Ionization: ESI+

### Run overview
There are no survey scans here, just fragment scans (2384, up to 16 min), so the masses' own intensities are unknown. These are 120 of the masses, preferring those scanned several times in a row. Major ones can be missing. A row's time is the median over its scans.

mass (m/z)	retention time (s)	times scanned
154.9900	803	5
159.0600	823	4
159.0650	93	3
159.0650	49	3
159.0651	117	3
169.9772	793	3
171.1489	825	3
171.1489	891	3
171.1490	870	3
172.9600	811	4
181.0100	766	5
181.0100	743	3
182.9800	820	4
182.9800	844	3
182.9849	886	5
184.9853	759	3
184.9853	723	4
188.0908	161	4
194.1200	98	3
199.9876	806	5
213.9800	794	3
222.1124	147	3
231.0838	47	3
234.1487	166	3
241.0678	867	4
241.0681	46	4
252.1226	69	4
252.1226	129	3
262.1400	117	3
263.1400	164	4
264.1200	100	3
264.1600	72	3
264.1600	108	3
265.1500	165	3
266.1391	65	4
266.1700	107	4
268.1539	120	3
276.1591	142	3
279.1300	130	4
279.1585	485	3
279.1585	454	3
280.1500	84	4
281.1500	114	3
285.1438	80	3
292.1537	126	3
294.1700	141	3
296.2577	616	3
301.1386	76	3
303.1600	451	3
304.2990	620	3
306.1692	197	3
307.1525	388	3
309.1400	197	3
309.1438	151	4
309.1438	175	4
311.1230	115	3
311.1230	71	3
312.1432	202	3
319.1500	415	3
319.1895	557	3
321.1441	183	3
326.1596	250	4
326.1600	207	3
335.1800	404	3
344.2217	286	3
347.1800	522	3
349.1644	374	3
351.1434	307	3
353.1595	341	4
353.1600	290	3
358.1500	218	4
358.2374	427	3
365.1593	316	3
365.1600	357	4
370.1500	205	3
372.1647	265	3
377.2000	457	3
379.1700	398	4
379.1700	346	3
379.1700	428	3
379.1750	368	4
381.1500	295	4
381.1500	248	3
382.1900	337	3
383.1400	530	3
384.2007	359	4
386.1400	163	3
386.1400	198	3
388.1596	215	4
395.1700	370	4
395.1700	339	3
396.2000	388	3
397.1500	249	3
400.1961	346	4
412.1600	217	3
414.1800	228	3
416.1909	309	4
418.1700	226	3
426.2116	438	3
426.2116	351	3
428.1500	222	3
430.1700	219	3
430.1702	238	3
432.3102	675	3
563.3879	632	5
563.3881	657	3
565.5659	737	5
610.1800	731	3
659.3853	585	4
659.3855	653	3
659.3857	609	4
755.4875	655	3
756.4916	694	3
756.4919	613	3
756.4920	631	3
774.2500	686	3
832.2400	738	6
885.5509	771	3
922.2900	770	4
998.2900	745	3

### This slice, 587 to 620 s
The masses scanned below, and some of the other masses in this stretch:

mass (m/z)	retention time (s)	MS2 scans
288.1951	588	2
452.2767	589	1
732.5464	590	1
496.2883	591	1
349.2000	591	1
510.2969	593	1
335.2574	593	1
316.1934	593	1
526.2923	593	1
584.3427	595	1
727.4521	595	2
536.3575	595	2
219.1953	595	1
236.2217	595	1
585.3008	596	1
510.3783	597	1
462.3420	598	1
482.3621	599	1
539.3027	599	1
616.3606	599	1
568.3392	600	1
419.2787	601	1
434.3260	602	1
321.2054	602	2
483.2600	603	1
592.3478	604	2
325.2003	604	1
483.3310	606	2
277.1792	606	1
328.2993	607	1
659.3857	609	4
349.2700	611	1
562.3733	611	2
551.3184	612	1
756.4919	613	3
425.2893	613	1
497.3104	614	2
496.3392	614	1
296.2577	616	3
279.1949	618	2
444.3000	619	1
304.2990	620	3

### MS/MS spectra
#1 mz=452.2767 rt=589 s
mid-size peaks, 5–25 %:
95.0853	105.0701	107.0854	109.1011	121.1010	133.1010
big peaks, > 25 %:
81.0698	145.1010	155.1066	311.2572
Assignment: Lipid: LPE 16:1 (C21H42NO7P, [M+H]+).
Peak assignments:
81.0698 C6H9+
95.0853 C7H11+
105.0701 C8H9+
107.0854 C8H11+
109.1011 C8H13+
121.1010 C9H13+
155.1066 C9H15O2+
311.2572 C19H35O3+

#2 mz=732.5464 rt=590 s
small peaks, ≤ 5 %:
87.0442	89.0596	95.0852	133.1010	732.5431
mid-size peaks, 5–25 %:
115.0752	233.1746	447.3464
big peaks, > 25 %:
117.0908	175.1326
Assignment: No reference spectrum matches. No formula scored well. Fragments with one fitting formula: 117.0908 C6H13O2+, 115.0752 C6H11O2+.

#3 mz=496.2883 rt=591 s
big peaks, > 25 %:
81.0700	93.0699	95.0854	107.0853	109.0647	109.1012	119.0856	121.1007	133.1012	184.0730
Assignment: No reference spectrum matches. No formula scored well. Fragments with one fitting formula: 121.1007 C9H13+, 119.0856 C9H11+, 109.1012 C8H13+, 109.0647 C7H9O+, 107.0853 C8H11+, 95.0854 C7H11+, 93.0699 C7H9+, 81.0700 C6H9+.

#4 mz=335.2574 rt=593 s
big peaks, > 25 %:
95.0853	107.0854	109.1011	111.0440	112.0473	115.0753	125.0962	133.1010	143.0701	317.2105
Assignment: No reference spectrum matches. No formula scored well. Fragments with one fitting formula: 143.0701 C7H11O3+, 125.0962 C8H13O+, 115.0753 C6H11O2+, 111.0440 C6H7O2+, 109.1011 C8H13+, 107.0854 C8H11+, 95.0853 C7H11+.

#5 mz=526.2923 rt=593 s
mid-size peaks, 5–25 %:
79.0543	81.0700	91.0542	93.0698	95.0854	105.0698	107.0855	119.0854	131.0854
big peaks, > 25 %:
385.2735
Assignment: Lipid: LPE 22:6 (C27H44NO7P, [M+H]+).
Peak assignments:
79.0543 C6H7+
81.0700 C6H9+
91.0542 C7H7+
93.0698 C7H9+
95.0854 C7H11+
105.0698 C8H9+
107.0855 C8H11+
119.0854 C9H11+
131.0854 C10H11+
385.2735 C25H37O3+

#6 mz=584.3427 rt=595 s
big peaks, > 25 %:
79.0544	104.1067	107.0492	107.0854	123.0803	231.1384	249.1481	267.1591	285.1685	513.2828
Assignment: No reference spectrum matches. No formula scored well. Fragments with one fitting formula: 123.0803 C8H11O+, 107.0854 C8H11+, 107.0492 C7H7O+, 104.1067 C5H14NO+, 79.0544 C6H7+. Possible markers: 104.1067 (choline).

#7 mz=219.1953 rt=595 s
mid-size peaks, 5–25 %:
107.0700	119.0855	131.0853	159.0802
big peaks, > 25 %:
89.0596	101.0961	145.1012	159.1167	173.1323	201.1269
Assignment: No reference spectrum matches. No formula scored well. Fragments with one fitting formula: 107.0700 C4H11O3+, 101.0961 C6H13O+, 89.0596 C4H9O2+. Possible markers: 89.0596 (polyethylene glycol unit).

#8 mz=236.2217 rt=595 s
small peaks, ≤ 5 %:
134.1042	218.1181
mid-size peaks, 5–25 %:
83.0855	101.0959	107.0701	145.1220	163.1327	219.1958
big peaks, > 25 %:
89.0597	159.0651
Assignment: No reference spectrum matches. No formula scored well. Fragments with one fitting formula: 163.1327 C8H19O3+, 107.0701 C4H11O3+.

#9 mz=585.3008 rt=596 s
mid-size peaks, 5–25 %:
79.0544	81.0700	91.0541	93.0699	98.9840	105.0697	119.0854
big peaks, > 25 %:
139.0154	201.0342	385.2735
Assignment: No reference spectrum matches. No formula scored well. Fragments with one fitting formula: 119.0854 C9H11+, 105.0697 C8H9+, 93.0699 C7H9+, 91.0541 C7H7+, 81.0700 C6H9+, 79.0544 C6H7+.

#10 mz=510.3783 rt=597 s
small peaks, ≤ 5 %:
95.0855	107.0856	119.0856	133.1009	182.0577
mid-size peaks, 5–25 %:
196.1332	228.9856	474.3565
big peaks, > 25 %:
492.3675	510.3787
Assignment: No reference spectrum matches. No formula scored well. Fragments with one fitting formula: 119.0856 C9H11+, 107.0856 C8H11+, 95.0855 C7H11+.

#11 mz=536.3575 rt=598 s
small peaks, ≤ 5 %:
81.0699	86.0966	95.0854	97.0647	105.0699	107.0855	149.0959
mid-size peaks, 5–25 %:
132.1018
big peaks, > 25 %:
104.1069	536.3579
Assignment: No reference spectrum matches. No formula scored well. Fragments with one fitting formula: 132.1018 C6H14NO2+, 104.1069 C5H14NO+. Possible markers: 104.1069 (choline).

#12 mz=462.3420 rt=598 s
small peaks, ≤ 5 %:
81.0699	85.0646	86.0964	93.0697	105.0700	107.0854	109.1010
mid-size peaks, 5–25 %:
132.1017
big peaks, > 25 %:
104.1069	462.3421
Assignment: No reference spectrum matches. No formula scored well. Fragments with one fitting formula: 132.1017 C6H14NO2+, 104.1069 C5H14NO+. Possible markers: 104.1069 (choline).

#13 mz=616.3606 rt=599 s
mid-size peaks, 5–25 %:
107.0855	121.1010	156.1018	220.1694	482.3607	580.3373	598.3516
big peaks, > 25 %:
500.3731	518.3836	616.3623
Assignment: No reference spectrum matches. No formula scored well. Fragments with one fitting formula: 156.1018 C8H14NO2+, 121.1010 C9H13+, 107.0855 C8H11+.

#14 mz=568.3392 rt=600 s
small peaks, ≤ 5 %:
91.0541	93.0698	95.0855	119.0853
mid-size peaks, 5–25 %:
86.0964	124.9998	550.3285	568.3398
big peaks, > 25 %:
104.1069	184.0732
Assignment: [M+H]+ of LPC 22:6, C30H50NO7P (rule-based lipid annotation).
Peak assignments:
86.0964 C5H12N+
104.1069 C5H14NO+
124.9998 C2H6O4P+
184.0732 C5H15NO4P+
550.3285 C30H49NO6P+ (loss of H2O)
568.3398 precursor

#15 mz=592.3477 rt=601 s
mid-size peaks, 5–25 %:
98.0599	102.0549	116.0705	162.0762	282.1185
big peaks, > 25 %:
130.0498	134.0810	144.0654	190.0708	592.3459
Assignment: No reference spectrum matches. No formula scored well. Fragments with one fitting formula: 162.0762 C6H12NO4+, 144.0654 C6H10NO3+, 134.0810 C5H12NO3+, 130.0498 C5H8NO3+, 116.0705 C5H10NO2+, 102.0549 C4H8NO2+, 98.0599 C5H8NO+.

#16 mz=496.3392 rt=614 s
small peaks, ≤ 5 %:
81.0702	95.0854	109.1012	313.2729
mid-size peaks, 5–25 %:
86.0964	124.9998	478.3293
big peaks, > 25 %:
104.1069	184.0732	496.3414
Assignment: Level 3: LPC 16:0 | C24H50NO7P | [M+H]+.
Peak assignments:
86.0964 C5H12N+
104.1069 C5H14NO+
124.9998 C2H6O4P+
184.0732 C5H15NO4P+
478.3293 C24H49NO6P+ (loss of H2O)
496.3414 precursor

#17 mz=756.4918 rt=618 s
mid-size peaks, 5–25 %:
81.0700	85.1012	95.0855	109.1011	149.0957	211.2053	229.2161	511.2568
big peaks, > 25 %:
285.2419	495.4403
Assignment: Level 3: SQDG 14:0_14:0 | C37H70O12S | [M+NH4]+.
Peak assignments:
81.0700 C6H9+
85.1012 C6H13+
95.0855 C7H11+
109.1011 C8H13+
149.0957 C10H13O+
211.2053 C14H27O+
229.2161 C14H29O2+
285.2419 C17H33O3+
495.4403 C31H59O4+
511.2568 C23H43O10S+

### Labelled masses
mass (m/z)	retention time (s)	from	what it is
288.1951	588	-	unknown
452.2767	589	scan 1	LPE 16:1, C21H42NO7P [M+H]+
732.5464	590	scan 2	unknown
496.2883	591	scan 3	unknown
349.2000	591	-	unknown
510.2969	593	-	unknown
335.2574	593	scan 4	unknown
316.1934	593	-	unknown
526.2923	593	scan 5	LPE 22:6, C27H44NO7P [M+H]+
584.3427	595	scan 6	unknown
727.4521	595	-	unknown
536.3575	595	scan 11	unknown
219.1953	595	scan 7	unknown
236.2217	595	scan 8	unknown
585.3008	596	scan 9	unknown
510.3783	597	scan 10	unknown
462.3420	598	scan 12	unknown
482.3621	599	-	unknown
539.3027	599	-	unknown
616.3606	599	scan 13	unknown
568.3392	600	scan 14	LPC 22:6, C30H50NO7P [M+H]+
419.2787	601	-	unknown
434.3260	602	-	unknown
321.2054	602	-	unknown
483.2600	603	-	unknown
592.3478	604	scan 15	unknown
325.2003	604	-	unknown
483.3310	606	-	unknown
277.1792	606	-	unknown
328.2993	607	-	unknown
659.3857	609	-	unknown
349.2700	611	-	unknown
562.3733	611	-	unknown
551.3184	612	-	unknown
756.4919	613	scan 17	SQDG 14:0_14:0, C37H70O12S [M+NH4]+
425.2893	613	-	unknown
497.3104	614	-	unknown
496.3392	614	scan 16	LPC 16:0, C24H50NO7P [M+H]+
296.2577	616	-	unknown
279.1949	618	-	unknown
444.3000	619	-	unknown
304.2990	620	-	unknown